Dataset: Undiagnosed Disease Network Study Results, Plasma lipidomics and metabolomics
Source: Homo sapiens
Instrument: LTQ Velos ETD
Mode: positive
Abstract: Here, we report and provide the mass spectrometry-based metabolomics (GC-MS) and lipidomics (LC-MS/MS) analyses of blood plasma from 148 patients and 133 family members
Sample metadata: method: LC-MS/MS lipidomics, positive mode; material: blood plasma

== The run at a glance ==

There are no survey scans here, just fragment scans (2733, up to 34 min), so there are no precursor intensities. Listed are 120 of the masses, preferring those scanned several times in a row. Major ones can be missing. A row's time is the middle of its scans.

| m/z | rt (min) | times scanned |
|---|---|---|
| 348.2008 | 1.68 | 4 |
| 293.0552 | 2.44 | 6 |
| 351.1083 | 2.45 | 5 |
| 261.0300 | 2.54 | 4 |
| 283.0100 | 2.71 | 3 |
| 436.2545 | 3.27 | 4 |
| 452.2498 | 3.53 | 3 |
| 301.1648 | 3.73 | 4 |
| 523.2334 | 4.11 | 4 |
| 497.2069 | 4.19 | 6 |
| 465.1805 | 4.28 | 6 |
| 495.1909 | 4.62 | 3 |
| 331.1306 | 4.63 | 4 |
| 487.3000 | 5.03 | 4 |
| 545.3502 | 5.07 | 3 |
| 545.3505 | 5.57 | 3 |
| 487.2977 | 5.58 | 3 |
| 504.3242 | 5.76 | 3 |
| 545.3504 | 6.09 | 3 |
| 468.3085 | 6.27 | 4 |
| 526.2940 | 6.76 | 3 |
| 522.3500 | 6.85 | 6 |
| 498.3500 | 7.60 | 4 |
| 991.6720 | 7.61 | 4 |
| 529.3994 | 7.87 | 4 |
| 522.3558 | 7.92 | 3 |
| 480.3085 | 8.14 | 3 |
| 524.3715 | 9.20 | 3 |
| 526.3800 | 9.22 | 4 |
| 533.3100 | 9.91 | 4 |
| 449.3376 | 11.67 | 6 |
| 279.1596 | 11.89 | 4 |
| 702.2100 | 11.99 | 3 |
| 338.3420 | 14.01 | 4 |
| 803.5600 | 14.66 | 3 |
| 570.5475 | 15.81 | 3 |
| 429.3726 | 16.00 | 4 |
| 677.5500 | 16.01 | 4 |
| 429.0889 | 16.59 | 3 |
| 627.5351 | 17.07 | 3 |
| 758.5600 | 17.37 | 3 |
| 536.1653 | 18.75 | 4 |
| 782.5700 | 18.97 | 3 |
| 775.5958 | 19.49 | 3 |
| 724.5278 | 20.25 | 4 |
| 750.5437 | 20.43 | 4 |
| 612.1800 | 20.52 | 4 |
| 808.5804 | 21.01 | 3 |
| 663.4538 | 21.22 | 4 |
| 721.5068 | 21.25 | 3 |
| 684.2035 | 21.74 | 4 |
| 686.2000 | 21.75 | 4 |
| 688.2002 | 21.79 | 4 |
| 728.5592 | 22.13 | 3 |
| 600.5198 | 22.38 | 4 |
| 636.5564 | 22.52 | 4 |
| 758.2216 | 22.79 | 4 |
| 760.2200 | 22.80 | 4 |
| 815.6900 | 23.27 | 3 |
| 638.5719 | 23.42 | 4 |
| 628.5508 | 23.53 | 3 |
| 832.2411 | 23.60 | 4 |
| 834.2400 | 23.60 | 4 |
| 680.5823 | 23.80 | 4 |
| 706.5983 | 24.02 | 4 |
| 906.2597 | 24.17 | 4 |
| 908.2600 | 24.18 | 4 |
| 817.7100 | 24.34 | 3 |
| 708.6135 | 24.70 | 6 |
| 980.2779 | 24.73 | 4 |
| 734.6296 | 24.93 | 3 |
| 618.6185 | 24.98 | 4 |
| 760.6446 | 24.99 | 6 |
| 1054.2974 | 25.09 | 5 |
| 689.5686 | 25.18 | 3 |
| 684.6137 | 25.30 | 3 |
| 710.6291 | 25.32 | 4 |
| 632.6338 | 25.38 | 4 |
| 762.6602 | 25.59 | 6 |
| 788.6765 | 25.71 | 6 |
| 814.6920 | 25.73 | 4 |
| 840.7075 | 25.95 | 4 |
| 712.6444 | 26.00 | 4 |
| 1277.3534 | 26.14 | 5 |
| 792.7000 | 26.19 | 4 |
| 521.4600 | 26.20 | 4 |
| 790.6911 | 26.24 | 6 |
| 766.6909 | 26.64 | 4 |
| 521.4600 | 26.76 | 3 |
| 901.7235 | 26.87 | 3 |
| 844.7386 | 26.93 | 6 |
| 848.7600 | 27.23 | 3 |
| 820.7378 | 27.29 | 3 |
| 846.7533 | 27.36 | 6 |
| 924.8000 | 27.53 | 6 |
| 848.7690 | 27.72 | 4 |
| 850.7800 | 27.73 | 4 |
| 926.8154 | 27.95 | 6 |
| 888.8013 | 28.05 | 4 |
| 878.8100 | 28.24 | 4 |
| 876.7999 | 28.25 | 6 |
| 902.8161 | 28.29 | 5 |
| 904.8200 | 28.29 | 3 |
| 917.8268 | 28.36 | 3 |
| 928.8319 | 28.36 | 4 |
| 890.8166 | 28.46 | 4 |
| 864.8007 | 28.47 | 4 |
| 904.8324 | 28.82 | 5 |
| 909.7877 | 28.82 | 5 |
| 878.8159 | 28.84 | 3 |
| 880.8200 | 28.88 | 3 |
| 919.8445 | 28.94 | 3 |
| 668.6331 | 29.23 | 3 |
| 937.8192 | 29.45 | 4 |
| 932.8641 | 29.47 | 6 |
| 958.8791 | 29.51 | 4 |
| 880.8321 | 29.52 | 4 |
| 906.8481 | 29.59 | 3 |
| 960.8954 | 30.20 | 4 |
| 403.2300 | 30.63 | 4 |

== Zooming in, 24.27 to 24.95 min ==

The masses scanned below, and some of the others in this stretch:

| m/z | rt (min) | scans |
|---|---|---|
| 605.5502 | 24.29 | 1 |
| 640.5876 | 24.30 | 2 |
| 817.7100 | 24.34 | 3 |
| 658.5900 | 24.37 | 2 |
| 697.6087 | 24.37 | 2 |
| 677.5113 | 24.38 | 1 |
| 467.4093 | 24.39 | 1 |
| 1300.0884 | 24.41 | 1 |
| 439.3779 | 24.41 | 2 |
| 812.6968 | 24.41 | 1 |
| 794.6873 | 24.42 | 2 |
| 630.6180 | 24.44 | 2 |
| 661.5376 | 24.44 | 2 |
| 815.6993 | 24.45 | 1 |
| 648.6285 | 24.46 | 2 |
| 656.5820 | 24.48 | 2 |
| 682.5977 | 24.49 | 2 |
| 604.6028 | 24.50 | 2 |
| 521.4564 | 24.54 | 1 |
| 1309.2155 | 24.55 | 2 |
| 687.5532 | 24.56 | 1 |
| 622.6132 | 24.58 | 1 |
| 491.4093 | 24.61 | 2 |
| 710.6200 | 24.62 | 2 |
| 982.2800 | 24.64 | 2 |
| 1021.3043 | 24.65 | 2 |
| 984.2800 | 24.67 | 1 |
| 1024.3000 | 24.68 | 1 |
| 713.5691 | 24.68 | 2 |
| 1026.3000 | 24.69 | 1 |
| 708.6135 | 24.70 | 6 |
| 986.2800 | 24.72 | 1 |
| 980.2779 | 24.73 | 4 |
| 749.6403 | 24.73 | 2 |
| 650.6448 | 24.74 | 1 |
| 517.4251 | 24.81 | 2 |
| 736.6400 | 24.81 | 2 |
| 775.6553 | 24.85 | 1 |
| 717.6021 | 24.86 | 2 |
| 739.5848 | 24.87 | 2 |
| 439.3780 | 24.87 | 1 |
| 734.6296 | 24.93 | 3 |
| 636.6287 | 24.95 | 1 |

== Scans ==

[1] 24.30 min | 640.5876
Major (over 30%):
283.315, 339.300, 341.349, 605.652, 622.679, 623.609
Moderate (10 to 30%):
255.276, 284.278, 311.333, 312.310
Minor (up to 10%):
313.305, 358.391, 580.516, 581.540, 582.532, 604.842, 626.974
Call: Tentative composition C39H78NO5+. Some main peaks are unassigned, so the spectrum may be mixed.

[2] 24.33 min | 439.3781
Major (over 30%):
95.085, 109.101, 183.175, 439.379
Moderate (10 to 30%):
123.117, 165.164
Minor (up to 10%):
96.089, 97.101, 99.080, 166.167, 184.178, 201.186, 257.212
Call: Tentative composition C27H51O4+. Estimated probability 0.80. Likely class: Glycerolipids.
Annotated peaks:
  95.085 C7H11+
  97.101 C7H13+
  109.101 C8H13+
  123.117 C9H15+
  165.164 C12H21+
  183.175 C12H23O+
  439.379 precursor

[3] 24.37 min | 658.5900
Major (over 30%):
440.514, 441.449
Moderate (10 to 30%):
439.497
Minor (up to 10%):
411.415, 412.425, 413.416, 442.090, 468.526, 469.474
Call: Tentative composition C39H78NO6+. What was isolated is the M+2 isotope of that ion.

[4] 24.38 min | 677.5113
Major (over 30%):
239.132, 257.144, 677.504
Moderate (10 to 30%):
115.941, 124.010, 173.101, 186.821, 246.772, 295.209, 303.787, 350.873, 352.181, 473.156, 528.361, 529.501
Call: Tentative composition C39H74KO6+. Another ion of the same compound would help confirm this.

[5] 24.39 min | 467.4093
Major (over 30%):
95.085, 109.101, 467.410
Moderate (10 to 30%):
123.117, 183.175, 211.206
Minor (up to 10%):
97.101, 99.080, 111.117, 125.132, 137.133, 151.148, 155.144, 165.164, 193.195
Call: Tentative composition C29H55O4+.
Annotated peaks:
  95.085 C7H11+
  97.101 C7H13+
  109.101 C8H13+
  111.117 C8H15+
  123.117 C9H15+
  137.133 C10H17+
  165.164 C12H21+
  183.175 C12H23O+
  193.195 C14H25+
  211.206 C14H27O+
  467.410 precursor

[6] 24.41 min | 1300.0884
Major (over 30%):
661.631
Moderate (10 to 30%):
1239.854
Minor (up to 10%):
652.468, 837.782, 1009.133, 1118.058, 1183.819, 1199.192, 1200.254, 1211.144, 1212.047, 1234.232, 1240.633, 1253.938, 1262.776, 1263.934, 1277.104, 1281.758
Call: Tentative composition C78H148NaO12+. Another ion of the same compound would help confirm this. Some main peaks are unassigned, so the spectrum may be mixed.

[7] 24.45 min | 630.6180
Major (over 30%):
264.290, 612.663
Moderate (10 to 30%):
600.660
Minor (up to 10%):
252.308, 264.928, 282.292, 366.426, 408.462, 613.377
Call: Composition C42H80NO2+; not identified further. This scan alone may not settle the call. Some main peaks are unassigned, so the spectrum may be mixed.

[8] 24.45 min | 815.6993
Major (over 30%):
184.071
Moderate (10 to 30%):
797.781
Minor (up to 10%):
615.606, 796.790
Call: Composition C47H96N2O6P+; not identified further. This scan alone may not settle the call.

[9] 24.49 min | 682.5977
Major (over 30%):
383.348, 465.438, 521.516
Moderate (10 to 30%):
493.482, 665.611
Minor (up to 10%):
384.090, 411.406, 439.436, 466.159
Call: Tentative composition C41H80NO6+. This scan alone may not settle the call.

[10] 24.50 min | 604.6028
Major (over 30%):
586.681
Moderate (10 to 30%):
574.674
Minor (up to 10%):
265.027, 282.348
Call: Composition C40H78NO2+; not identified further. This scan alone may not settle the call. Some main peaks are unassigned, so the spectrum may be mixed.

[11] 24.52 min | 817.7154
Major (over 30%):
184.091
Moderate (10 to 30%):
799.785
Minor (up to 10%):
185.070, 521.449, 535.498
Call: Tentative composition C47H98N2O6P+. Some main peaks are unassigned, so the spectrum may be mixed.

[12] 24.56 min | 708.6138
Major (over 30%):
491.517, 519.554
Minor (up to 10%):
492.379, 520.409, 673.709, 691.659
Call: Composition C43H82NO6+; not identified further. This scan alone may not settle the call.

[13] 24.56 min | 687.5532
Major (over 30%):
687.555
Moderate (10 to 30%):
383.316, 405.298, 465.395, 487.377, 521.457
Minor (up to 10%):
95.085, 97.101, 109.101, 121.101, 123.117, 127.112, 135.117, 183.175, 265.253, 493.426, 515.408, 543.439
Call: Tentative composition C41H76NaO6+.
Annotated peaks:
  95.085 C7H11+
  109.101 C8H13+
  127.112 C8H15O+
  183.175 C12H23O+
  265.253 C18H33O+
  383.316 C23H43O4+
  405.298 C23H42NaO4+
  465.395 C29H53O4+
  487.377 C29H52NaO4+
  493.426 C31H57O4+
  515.408 C31H56NaO4+
  521.457 C33H61O4+
  543.439 C33H60NaO4+
  687.555 precursor

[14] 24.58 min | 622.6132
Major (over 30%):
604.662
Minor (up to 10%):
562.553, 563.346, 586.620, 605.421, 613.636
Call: Composition C40H80NO3+; not identified further. This scan alone may not settle the call. Some main peaks are unassigned, so the spectrum may be mixed.

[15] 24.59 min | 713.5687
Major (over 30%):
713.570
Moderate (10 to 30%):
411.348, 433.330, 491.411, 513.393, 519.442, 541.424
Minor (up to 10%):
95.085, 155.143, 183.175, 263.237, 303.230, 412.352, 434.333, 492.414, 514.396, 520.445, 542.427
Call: Tentative composition C43H78NaO6+.
Annotated peaks:
  95.085 C7H11+
  155.143 C10H19O+
  183.175 C12H23O+
  263.237 C18H31O+
  303.230 C18H32NaO2+
  411.348 C25H47O4+
  491.411 C31H55O4+
  513.393 C31H54NaO4+
  519.442 C33H59O4+
  541.424 C33H58NaO4+
  713.570 precursor

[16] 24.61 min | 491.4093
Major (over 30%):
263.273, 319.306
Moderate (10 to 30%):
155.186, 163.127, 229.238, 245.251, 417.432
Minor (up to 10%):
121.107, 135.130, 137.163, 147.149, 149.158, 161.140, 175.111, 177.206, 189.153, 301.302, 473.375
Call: Tentative composition C31H55O4+. This scan alone may not settle the call.

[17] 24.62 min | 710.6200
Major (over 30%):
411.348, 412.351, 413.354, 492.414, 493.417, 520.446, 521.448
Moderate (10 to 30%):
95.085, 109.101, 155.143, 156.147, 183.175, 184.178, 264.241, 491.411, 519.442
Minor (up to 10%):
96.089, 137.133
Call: Tentative composition C43H82NO6+. What was isolated is the M+2 isotope of that ion.

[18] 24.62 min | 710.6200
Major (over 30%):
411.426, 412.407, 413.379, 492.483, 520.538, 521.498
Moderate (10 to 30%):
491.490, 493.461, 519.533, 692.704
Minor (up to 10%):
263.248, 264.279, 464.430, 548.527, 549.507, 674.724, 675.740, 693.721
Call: Tentative composition C43H82NO6+. What was isolated is the M+2 isotope of that ion.

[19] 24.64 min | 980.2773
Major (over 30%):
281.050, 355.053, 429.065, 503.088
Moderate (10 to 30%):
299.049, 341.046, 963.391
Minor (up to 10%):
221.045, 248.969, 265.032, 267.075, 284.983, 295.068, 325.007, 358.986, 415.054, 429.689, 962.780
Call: Likely siloxane background ion. This scan alone may not settle the call. Estimated probability 0.93.

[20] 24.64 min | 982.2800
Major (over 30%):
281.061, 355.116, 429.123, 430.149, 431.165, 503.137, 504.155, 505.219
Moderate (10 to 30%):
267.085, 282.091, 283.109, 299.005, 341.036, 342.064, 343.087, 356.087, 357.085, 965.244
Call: Tentative composition C43H52NO25+. This scan alone may not settle the call. Estimated probability 0.78.
Annotated peaks:
  282.091 C20H12NO+
  341.036 C10H13O13+
  343.087 C11H19O12+
  355.116 C20H19O6+
  357.085 C18H15NO7+•
  429.123 C15H25O14+
  430.149 C22H24NO8+
  431.165 C30H23O3+
  503.137 C31H21NO6+•
  504.155 C17H30NO16+
  505.219 C37H29O2+

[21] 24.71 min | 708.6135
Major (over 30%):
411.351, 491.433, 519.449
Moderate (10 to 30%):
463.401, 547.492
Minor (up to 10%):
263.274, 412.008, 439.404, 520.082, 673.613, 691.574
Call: Composition C43H82NO6+; not identified further. Estimated probability 0.97. Likely class: Glycerolipids. This scan alone may not settle the call.
Annotated peaks:
  463.401 C26H55O6+
  491.433 C28H59O6+
  547.492 C32H67O6+

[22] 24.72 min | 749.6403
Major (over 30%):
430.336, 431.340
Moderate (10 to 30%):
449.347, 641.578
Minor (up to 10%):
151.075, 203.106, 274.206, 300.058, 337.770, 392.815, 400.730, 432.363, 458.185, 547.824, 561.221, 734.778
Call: Composition C45H85N2O6+; not identified further. Another ion of the same compound would help confirm this. Estimated probability 0.94.
Annotated peaks:
  151.075 C9H11O2+
  203.106 C13H15O2+
  431.340 C27H45NO3+•
  641.578 C42H75NO3+•

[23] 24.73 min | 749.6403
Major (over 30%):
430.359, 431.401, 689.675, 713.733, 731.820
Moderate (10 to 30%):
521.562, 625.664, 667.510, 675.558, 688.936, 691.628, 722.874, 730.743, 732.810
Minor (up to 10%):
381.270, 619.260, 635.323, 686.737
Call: Tentative composition C45H85N2O6+. Another ion of the same compound would help confirm this.

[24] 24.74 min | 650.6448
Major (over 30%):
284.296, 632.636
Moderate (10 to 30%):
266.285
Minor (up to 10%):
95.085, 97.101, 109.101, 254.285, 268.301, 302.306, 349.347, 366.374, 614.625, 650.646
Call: A weak lead: Cer 42:1;O2, C42H83NO3, [M+H]+. Estimated probability 0.67.
Annotated peaks:
  266.285 C18H36N+
  284.296 C18H38NO+
  302.306 C18H40NO2+
  614.625 C42H80NO+ (loss of 2 H2O)
  632.636 C42H82NO2+ (loss of H2O)
  650.646 precursor

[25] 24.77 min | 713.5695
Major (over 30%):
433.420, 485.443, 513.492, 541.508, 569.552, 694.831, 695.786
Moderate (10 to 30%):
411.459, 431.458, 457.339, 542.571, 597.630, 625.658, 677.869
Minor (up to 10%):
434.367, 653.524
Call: Composition C43H78NaO6+; not identified further. This scan alone may not settle the call.

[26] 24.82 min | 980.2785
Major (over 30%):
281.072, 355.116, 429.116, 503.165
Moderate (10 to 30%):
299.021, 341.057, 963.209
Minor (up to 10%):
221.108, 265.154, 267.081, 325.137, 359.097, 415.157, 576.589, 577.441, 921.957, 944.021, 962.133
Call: Likely siloxane background ion. This scan alone may not settle the call. Estimated probability 0.93.

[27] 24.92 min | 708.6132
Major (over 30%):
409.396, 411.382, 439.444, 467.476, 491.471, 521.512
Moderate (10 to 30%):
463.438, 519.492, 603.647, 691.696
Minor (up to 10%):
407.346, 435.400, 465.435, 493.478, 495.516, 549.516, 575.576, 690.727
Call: Composition C43H82NO6+; not identified further. This scan alone may not settle the call. Some main peaks are unassigned, so the spectrum may be mixed.

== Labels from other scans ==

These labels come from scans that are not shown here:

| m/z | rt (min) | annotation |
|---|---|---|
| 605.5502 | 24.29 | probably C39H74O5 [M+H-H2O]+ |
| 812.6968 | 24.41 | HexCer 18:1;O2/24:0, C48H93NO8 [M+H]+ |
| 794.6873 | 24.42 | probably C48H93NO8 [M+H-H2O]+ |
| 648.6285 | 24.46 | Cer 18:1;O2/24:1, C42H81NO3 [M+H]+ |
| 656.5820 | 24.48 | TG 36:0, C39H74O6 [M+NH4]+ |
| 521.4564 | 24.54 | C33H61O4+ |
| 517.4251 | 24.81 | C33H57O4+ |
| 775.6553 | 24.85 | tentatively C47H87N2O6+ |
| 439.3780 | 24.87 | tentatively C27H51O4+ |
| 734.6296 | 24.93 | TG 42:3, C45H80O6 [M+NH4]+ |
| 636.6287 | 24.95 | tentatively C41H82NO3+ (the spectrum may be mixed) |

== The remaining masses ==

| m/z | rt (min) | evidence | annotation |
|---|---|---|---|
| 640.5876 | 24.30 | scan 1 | tentatively C39H78NO5+ (the spectrum may be mixed) |
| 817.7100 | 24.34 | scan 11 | tentatively C47H98N2O6P+ (the spectrum may be mixed) |
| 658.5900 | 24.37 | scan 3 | perhaps an isotope peak of C39H78NO6+ |
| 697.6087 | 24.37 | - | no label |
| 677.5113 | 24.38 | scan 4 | tentatively C39H74KO6+ |
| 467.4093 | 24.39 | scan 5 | tentatively C29H55O4+ |
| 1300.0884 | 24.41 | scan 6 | tentatively C78H148NaO12+ (the spectrum may be mixed) |
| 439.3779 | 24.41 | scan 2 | tentatively C27H51O4+ |
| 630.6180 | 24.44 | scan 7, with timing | probably [M+H-H2O]+ of the molecule that gives 648.6285 (Cer 18:1;O2/24:1) |
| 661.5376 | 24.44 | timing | probably [M+Na]+ of the molecule that gives 656.5820 (TG 36:0) |
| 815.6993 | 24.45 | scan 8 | probably C47H96N2O6P+ |
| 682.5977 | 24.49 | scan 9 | tentatively C41H80NO6+ |
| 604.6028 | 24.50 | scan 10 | probably C40H78NO2+ (the spectrum may be mixed) |
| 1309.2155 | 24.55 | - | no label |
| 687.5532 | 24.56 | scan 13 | tentatively C41H76NaO6+ |
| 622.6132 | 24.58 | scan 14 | probably C40H80NO3+ (the spectrum may be mixed) |
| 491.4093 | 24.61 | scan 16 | tentatively C31H55O4+ |
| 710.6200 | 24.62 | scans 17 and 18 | perhaps an isotope peak of C43H82NO6+ |
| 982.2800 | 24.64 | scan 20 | tentatively C43H52NO25+ |
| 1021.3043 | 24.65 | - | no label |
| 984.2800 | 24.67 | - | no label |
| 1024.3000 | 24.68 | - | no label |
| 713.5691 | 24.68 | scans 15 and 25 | tentatively C43H78NaO6+ |
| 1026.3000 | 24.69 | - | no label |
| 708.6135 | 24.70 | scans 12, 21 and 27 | probably C43H82NO6+ |
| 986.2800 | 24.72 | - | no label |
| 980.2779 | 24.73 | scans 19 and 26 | probably a siloxane background ion |
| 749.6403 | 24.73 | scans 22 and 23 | probably C45H85N2O6+ |
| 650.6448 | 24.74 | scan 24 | tentatively Cer 42:1;O2, C42H83NO3 [M+H]+ |
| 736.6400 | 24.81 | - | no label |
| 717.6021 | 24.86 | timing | probably [M+H]+ of the molecule that gives 734.6296 (TG 42:3) |
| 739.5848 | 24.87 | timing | probably [M+Na]+ of the molecule that gives 734.6296 (TG 42:3) |

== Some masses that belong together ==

- At 24.46 min, 2 masses probably come from one molecule, Cer 18:1;O2/24:1 (C42H81NO3): 648.6285 [M+H]+ and 630.6180 [M+H-H2O]+.
- At 24.48 min, 2 masses probably come from one molecule, TG 36:0 (C39H74O6): 656.5820 [M+NH4]+ and 661.5376 [M+Na]+.
- At 24.93 min, 3 masses probably come from one molecule, TG 42:3 (C45H80O6): 734.6296 [M+NH4]+, 717.6021 [M+H]+ and 739.5848 [M+Na]+.